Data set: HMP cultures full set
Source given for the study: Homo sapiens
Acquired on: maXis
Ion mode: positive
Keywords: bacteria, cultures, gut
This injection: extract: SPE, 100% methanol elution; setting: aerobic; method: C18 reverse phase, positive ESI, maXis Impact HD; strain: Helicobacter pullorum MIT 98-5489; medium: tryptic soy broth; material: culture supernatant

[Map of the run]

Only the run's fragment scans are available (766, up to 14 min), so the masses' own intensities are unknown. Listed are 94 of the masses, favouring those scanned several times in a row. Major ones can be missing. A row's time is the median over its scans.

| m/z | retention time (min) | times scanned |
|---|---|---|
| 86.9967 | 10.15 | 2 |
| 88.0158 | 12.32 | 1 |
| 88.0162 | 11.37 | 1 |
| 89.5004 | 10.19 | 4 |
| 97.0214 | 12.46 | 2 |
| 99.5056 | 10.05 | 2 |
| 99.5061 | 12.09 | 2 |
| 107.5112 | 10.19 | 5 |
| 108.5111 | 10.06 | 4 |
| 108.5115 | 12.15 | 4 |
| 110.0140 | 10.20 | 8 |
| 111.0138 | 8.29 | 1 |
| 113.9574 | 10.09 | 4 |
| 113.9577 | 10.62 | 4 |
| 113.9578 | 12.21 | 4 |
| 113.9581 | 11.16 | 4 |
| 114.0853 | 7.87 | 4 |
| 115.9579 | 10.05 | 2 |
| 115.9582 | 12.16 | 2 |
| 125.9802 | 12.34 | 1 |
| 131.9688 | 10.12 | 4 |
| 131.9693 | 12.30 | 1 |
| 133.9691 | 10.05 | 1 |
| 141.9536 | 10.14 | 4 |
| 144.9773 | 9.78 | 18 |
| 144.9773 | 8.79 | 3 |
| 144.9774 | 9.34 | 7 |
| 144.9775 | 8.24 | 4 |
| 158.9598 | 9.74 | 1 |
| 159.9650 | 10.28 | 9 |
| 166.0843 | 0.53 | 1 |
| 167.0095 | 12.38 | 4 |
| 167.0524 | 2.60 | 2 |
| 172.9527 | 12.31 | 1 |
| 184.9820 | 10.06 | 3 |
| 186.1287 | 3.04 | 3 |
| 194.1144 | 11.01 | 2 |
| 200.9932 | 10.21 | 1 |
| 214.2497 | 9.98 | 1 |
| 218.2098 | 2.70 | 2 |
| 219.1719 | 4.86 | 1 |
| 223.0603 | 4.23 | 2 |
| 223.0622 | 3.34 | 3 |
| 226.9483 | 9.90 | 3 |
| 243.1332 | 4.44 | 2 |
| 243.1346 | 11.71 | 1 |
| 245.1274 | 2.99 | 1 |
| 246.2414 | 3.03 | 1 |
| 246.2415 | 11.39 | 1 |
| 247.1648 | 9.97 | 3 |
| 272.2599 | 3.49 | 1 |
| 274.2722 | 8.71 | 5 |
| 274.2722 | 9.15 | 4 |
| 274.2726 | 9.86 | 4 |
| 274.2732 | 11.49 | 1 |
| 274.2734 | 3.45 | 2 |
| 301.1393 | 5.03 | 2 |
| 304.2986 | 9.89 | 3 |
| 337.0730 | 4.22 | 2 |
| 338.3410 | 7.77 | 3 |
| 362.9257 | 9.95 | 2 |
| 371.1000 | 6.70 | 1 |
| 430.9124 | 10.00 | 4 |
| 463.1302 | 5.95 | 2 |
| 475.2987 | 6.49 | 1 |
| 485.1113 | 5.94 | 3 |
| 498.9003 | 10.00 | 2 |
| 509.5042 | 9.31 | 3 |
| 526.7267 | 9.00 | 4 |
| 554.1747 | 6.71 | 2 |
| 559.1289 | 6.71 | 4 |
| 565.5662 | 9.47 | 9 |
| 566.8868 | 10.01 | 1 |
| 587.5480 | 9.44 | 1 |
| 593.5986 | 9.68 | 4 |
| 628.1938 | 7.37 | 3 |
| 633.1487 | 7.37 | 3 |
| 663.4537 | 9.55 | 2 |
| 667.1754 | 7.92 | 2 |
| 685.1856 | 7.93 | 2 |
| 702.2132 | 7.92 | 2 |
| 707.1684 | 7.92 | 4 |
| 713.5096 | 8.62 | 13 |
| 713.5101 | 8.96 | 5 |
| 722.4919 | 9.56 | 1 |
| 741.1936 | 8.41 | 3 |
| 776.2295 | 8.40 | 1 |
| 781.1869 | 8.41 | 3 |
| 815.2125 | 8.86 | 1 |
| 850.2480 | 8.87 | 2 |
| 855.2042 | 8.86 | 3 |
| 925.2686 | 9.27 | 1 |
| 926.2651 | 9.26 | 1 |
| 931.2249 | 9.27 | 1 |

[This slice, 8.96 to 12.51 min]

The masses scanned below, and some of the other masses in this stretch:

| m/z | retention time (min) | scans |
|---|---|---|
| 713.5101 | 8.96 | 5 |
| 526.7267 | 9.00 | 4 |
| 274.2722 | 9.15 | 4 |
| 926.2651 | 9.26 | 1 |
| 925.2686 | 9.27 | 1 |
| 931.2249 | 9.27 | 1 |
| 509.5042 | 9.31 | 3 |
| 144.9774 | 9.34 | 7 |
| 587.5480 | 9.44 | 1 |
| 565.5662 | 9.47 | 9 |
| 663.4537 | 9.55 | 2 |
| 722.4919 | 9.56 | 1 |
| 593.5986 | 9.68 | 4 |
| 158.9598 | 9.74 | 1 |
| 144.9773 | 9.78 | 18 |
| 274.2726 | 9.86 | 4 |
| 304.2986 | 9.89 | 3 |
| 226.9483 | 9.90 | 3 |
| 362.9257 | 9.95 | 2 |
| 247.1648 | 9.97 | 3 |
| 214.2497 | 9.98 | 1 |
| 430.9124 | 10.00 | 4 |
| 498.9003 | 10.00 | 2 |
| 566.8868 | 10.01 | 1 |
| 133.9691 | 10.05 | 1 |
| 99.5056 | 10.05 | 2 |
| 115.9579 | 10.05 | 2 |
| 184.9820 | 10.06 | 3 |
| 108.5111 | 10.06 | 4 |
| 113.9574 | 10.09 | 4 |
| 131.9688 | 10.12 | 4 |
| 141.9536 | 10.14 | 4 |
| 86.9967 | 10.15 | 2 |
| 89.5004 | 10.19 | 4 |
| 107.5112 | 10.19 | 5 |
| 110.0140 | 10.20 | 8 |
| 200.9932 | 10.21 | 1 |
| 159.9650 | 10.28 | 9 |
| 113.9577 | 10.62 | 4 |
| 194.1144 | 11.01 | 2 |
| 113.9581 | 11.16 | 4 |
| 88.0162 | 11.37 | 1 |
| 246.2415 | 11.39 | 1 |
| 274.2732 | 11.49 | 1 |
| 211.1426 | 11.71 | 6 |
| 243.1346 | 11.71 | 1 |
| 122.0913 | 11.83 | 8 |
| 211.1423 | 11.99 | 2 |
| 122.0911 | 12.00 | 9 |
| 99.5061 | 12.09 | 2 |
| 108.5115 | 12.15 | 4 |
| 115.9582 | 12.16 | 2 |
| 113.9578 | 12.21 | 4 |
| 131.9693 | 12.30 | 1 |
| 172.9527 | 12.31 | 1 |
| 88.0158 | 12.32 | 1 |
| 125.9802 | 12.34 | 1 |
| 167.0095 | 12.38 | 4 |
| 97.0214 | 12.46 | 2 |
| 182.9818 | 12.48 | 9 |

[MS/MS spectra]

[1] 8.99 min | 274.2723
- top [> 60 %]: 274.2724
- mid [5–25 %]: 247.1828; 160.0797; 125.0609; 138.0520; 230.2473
Best ion formula, uncertain: C16H36NO2+. This scan alone may not settle the call.

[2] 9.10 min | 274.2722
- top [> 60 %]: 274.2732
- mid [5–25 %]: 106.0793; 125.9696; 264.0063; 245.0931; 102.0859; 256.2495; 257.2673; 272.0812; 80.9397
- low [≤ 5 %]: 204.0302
Ion formula C16H36NO2+; adduct and structure open. This scan alone may not settle the call.

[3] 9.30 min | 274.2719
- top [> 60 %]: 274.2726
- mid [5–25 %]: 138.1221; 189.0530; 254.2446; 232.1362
Best ion formula, uncertain: C16H36NO2+. This scan alone may not settle the call.

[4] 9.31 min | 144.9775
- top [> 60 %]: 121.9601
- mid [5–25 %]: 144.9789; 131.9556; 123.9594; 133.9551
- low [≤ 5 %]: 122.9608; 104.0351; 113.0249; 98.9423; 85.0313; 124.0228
Reads as inorganic or metal-containing ion. (p = 0.80)

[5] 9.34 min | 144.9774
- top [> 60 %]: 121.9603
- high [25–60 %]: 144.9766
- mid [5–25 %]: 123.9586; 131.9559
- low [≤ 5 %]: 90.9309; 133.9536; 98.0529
Reads as inorganic or metal-containing ion. This scan alone may not settle the call. (p = 0.70)

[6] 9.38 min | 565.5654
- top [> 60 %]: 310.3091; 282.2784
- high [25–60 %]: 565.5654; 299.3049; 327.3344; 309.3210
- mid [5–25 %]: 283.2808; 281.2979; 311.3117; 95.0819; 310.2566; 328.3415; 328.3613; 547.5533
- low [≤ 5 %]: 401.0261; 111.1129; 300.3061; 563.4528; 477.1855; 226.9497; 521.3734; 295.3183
[M+H]+ of C36H72N2O2; probably N-[2-(hexadecanoylamino)ethyl]octadecanamide, CCCCCCCCCCCCCCCCCC(=O)NCCNC(=O)CCCCCCCCCCCCCCC or a near isomer. This scan alone may not settle the call. (p = 0.74).
Fragment ions: m/z 282.2784 C18H36NO+ | m/z 299.3049 C18H39N2O+ | m/z 310.3091 C20H40NO+ | m/z 327.3344 C20H43N2O+ | m/z 547.5533 C36H71N2O+ loss of H2O | m/z 565.5654 precursor

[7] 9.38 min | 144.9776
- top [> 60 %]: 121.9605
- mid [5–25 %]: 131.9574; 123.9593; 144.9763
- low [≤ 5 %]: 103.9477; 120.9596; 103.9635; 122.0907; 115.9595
Reads as inorganic or metal-containing ion. (p = 0.80)

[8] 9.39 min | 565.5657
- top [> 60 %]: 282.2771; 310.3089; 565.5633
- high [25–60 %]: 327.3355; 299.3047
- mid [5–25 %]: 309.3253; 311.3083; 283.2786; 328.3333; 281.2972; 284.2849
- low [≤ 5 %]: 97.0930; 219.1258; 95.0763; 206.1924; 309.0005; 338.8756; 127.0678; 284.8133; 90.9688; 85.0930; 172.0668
[M+H]+ of C36H72N2O2; probably N-[2-(hexadecanoylamino)ethyl]octadecanamide, CCCCCCCCCCCCCCCCCC(=O)NCCNC(=O)CCCCCCCCCCCCCCC or a near isomer. (p = 0.72).
Fragment ions: m/z 282.2771 C18H36NO+ | m/z 299.3047 C18H39N2O+ | m/z 309.3253 C20H41N2+ | m/z 310.3089 C20H40NO+ | m/z 327.3355 C20H43N2O+ | m/z 565.5633 precursor

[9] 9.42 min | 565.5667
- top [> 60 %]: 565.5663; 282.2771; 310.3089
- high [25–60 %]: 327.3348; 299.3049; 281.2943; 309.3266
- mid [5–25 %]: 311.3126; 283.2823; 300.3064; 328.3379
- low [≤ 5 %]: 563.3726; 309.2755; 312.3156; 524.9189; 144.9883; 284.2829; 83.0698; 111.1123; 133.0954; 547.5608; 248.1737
[M+H]+ of C36H72N2O2; probably N-[2-(hexadecanoylamino)ethyl]octadecanamide, CCCCCCCCCCCCCCCCCC(=O)NCCNC(=O)CCCCCCCCCCCCCCC or a near isomer. (p = 0.73).
Fragment ions: m/z 281.2943 C18H37N2+ | m/z 282.2771 C18H36NO+ | m/z 299.3049 C18H39N2O+ | m/z 309.3266 C20H41N2+ | m/z 310.3089 C20H40NO+ | m/z 327.3348 C20H43N2O+ | m/z 565.5663 precursor

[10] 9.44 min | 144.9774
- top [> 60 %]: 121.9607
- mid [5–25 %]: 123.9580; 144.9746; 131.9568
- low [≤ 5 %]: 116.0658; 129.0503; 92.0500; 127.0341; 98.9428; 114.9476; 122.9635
Reads as inorganic or metal-containing ion. (p = 0.80)

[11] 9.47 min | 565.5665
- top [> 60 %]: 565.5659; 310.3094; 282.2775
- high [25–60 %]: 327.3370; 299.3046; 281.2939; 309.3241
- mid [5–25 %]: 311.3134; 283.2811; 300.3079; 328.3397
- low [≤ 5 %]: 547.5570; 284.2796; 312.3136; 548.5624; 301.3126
[M+H]+ of C36H72N2O2; probably N-[2-(hexadecanoylamino)ethyl]octadecanamide, CCCCCCCCCCCCCCCCCC(=O)NCCNC(=O)CCCCCCCCCCCCCCC or a near isomer. (p = 0.73).
Fragment ions: m/z 281.2939 C18H37N2+ | m/z 282.2775 C18H36NO+ | m/z 299.3046 C18H39N2O+ | m/z 309.3241 C20H41N2+ | m/z 310.3094 C20H40NO+ | m/z 327.3370 C20H43N2O+ | m/z 565.5659 precursor

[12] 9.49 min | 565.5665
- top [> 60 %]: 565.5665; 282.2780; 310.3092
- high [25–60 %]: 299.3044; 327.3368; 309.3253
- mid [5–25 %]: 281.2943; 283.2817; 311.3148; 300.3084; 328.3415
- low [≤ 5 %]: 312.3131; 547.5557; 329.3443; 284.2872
[M+H]+ of C36H72N2O2; probably N-[2-(hexadecanoylamino)ethyl]octadecanamide, CCCCCCCCCCCCCCCCCC(=O)NCCNC(=O)CCCCCCCCCCCCCCC or a near isomer. (p = 0.73). Likely class: Fatty Acyls.
Fragment ions: m/z 281.2943 C18H37N2+ | m/z 282.2780 C18H36NO+ | m/z 299.3044 C18H39N2O+ | m/z 309.3253 C20H41N2+ | m/z 310.3092 C20H40NO+ | m/z 327.3368 C20H43N2O+ | m/z 565.5665 precursor

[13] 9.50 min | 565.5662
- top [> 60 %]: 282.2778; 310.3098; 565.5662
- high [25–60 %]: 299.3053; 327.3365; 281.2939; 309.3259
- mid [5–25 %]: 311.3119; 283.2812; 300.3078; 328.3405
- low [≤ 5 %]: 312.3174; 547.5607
[M+H]+ of C36H72N2O2; probably N-[2-(hexadecanoylamino)ethyl]octadecanamide, CCCCCCCCCCCCCCCCCC(=O)NCCNC(=O)CCCCCCCCCCCCCCC or a near isomer. (p = 0.73).
Fragment ions: m/z 281.2939 C18H37N2+ | m/z 282.2778 C18H36NO+ | m/z 299.3053 C18H39N2O+ | m/z 309.3259 C20H41N2+ | m/z 310.3098 C20H40NO+ | m/z 327.3365 C20H43N2O+ | m/z 565.5662 precursor

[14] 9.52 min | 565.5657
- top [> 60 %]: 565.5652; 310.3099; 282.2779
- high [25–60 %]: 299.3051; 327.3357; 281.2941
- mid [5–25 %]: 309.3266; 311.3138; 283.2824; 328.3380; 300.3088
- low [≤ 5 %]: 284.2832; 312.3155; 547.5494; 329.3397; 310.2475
[M+H]+ of C36H72N2O2; probably N-[2-(hexadecanoylamino)ethyl]octadecanamide, CCCCCCCCCCCCCCCCCC(=O)NCCNC(=O)CCCCCCCCCCCCCCC or a near isomer. (p = 0.73).
Fragment ions: m/z 281.2941 C18H37N2+ | m/z 282.2779 C18H36NO+ | m/z 299.3051 C18H39N2O+ | m/z 309.3266 C20H41N2+ | m/z 310.3099 C20H40NO+ | m/z 327.3357 C20H43N2O+ | m/z 565.5652 precursor

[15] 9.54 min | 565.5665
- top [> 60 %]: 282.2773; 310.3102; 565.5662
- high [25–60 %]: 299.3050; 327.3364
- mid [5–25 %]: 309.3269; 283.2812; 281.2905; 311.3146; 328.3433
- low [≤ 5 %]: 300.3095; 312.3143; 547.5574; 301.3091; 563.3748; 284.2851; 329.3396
[M+H]+ of C36H72N2O2; probably N-[2-(hexadecanoylamino)ethyl]octadecanamide, CCCCCCCCCCCCCCCCCC(=O)NCCNC(=O)CCCCCCCCCCCCCCC or a near isomer. (p = 0.73).
Fragment ions: m/z 282.2773 C18H36NO+ | m/z 299.3050 C18H39N2O+ | m/z 309.3269 C20H41N2+ | m/z 310.3102 C20H40NO+ | m/z 327.3364 C20H43N2O+ | m/z 565.5662 precursor

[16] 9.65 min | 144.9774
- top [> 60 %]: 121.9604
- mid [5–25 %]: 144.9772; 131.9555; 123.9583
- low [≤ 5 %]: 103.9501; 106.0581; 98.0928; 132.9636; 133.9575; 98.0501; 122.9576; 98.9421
Reads as inorganic or metal-containing ion. (p = 0.80)

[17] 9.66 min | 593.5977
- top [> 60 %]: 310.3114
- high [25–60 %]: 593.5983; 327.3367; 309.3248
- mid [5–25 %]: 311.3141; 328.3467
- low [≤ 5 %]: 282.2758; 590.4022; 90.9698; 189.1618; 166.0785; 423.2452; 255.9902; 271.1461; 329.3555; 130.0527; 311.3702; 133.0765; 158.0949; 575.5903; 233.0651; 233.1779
[M+H]+ of C38H76N2O2; probably CCCCCCCCCCCCCCCCCC(=O)NCCNC(=O)CCCCCCCCCCCCCCCCC or a near isomer. (p = 0.73).
Fragment ions: m/z 309.3248 C20H41N2+ | m/z 310.3114 C20H40NO+ | m/z 327.3367 C20H43N2O+ | m/z 593.5983 precursor

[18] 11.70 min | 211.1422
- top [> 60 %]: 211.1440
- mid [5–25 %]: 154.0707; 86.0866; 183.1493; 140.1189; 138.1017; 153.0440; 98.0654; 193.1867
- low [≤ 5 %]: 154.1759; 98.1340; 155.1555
Ion formula C11H19N2O2+; adduct and structure open. This scan alone may not settle the call.

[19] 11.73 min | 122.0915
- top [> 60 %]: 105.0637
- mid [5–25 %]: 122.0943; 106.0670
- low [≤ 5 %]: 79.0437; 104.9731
Best ion formula, uncertain: C3H12N3O2+. This scan alone may not settle the call.

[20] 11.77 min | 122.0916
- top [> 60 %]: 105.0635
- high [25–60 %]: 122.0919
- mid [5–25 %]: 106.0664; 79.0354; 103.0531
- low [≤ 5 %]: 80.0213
Best ion formula, uncertain: C3H12N3O2+. This scan alone may not settle the call.

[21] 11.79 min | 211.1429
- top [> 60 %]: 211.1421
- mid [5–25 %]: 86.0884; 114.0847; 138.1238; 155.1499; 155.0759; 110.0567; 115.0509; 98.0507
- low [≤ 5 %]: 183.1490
Best ion formula, uncertain: C11H19N2O2+. This scan alone may not settle the call.

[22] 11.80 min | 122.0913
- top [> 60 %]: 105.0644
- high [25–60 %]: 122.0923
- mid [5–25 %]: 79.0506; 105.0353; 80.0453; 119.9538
C3H12N3O2+; most likely C3H11N3O2 as [M+H]+. No structure assigned. This scan alone may not settle the call. (p = 0.78).
Fragment ions: m/z 105.0644 C3H9N2O2+ loss of NH3 | m/z 122.0923 precursor

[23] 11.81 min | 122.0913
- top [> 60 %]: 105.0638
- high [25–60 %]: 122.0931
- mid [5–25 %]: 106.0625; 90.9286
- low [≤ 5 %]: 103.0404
Best ion formula, uncertain: C3H12N3O2+. This scan alone may not settle the call.

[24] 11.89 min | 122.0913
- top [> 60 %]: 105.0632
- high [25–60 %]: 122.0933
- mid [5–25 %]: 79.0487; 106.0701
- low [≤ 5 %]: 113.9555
Best ion formula, uncertain: C3H12N3O2+. This scan alone may not settle the call.

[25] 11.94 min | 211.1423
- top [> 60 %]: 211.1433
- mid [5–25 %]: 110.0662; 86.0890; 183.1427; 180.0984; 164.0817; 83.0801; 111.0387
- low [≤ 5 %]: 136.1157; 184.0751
Best ion formula, uncertain: C11H19N2O2+. This scan alone may not settle the call.

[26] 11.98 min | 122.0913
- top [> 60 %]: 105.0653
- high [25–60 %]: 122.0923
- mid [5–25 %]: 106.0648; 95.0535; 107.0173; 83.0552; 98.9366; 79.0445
C3H12N3O2+; most likely C3H11N3O2 as [M+H]+. No structure assigned. This scan alone may not settle the call. (p = 0.71).
Fragment ions: m/z 105.0653 C3H9N2O2+ loss of NH3 | m/z 122.0923 precursor

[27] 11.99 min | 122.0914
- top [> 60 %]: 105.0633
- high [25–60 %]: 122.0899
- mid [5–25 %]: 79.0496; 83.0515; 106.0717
Best ion formula, uncertain: C3H12N3O2+. This scan alone may not settle the call.

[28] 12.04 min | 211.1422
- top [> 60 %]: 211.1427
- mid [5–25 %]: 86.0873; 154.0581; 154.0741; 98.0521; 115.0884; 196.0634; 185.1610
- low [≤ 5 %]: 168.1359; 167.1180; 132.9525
Best ion formula, uncertain: C11H19N2O2+. This scan alone may not settle the call.

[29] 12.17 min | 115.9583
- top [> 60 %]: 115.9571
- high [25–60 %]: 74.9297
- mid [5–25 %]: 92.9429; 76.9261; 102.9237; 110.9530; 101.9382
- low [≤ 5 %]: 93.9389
Reads as inorganic or metal-containing ion. (p = 0.80)

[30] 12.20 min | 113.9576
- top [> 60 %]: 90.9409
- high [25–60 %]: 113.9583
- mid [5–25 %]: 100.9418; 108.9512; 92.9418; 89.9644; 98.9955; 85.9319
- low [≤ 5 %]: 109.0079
Reads as inorganic or metal-containing ion. This scan alone may not settle the call. (p = 0.69)

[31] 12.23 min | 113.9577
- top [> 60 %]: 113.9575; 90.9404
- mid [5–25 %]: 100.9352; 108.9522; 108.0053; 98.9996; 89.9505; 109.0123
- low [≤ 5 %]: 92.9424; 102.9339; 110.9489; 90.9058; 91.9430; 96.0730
Reads as inorganic or metal-containing ion. This scan alone may not settle the call. (p = 0.68)

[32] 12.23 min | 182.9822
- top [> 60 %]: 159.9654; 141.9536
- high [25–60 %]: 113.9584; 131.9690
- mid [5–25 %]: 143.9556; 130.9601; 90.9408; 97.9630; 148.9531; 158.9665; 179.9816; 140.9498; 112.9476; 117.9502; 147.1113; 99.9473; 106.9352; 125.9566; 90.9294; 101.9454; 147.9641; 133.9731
Reads as inorganic or metal-containing ion. (p = 0.80)

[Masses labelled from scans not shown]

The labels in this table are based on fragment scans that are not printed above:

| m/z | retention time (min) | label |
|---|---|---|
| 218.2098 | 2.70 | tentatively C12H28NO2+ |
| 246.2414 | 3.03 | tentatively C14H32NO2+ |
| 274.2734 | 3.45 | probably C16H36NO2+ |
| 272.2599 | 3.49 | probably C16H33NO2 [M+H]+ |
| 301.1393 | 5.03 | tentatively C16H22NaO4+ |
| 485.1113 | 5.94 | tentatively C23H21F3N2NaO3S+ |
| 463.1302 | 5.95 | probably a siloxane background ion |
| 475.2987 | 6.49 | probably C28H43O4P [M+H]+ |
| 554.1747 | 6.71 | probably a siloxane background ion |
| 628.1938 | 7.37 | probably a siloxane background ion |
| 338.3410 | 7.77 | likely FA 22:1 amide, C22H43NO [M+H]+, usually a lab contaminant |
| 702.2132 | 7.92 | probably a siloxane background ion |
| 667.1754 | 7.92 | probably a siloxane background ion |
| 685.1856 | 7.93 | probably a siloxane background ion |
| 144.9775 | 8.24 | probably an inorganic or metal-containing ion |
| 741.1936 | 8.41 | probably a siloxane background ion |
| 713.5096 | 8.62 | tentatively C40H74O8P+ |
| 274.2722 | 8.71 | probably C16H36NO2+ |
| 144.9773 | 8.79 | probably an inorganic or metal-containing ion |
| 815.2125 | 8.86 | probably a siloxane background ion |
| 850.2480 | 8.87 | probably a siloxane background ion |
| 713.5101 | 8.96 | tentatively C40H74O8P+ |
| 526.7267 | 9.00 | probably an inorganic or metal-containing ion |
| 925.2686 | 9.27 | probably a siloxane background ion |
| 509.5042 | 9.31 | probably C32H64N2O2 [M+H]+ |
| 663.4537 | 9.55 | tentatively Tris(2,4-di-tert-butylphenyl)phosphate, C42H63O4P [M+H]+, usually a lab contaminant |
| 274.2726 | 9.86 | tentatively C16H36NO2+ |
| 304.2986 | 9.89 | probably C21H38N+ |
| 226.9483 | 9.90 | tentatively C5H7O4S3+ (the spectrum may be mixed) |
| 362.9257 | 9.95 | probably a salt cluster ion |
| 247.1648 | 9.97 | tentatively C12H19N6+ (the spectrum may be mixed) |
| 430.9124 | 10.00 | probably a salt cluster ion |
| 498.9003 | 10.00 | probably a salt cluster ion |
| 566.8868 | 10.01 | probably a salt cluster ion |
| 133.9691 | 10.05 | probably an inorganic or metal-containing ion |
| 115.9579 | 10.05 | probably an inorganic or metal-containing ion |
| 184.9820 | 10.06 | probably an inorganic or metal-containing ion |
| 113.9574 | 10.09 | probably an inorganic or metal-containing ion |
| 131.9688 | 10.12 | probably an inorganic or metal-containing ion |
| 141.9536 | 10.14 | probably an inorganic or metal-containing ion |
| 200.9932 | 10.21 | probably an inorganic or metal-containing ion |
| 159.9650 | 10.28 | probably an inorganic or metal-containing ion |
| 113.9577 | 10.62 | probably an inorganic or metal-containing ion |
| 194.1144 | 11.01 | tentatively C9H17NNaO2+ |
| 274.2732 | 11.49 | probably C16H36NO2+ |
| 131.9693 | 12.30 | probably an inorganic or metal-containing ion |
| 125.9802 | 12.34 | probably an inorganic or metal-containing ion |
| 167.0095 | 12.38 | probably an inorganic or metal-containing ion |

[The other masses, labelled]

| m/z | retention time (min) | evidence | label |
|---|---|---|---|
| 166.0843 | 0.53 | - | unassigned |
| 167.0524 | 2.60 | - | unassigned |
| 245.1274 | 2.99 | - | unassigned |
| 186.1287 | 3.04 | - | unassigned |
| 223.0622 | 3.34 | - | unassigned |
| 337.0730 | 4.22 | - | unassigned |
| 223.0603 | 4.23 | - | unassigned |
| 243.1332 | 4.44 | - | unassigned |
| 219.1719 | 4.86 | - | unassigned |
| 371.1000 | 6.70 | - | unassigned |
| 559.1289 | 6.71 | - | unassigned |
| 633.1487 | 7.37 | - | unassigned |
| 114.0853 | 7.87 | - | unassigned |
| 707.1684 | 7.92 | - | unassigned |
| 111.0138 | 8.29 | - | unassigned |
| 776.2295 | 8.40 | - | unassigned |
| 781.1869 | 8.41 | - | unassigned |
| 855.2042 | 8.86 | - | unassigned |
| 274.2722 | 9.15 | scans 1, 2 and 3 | tentatively C16H36NO2+ |
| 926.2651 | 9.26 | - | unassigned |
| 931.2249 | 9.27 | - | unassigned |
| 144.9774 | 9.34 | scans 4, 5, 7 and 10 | probably an inorganic or metal-containing ion |
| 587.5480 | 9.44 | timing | probably [M+Na]+ of the molecule that gives 565.5662 (likely N-[2-(hexadecanoylamino)ethyl]octadecanamide or an isomer), usually a lab contaminant |
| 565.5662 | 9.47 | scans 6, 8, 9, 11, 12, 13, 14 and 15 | likely N-[2-(hexadecanoylamino)ethyl]octadecanamide or an isomer, C36H72N2O2 [M+H]+, usually a lab contaminant |
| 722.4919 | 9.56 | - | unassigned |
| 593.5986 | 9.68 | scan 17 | likely CCCCCCCCCCCCCCCCCC(=O)NCCNC(=O)CCCCCCCCCCCCCCCCC or an isomer, C38H76N2O2 [M+H]+, usually a lab contaminant |
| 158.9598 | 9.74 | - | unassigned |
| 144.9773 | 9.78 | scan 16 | probably an inorganic or metal-containing ion |
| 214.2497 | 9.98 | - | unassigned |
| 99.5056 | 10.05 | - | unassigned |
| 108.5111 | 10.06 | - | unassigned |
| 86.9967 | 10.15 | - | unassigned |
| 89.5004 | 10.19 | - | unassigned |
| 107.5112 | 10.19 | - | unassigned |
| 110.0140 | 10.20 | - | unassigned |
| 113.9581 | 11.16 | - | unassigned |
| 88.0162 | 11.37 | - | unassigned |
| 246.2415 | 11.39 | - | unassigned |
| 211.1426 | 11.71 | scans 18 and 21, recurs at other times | probably C11H19N2O2+ (perhaps background, or a peak's tail) |
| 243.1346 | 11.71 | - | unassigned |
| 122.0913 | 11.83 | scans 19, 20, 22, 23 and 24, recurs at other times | probably C3H11N3O2 [M+H]+ (perhaps background, or a peak's tail) |
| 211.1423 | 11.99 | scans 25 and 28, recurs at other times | tentatively C11H19N2O2+ (perhaps background, or a peak's tail) |
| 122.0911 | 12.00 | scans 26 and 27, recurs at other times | probably C3H11N3O2 [M+H]+ (perhaps background, or a peak's tail) |
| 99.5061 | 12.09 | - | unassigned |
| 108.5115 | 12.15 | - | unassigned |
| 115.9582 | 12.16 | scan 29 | probably an inorganic or metal-containing ion |
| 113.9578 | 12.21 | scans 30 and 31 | probably an inorganic or metal-containing ion |
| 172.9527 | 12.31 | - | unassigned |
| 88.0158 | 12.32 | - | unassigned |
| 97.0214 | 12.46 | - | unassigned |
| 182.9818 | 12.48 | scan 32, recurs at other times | probably an inorganic or metal-containing ion (perhaps background, or a peak's tail) |

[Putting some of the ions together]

- At 9.47 min, 2 masses probably come from one molecule, likely N-[2-(hexadecanoylamino)ethyl]octadecanamide or an isomer (C36H72N2O2), usually a lab contaminant: 565.5662 [M+H]+ and 587.5480 [M+Na]+.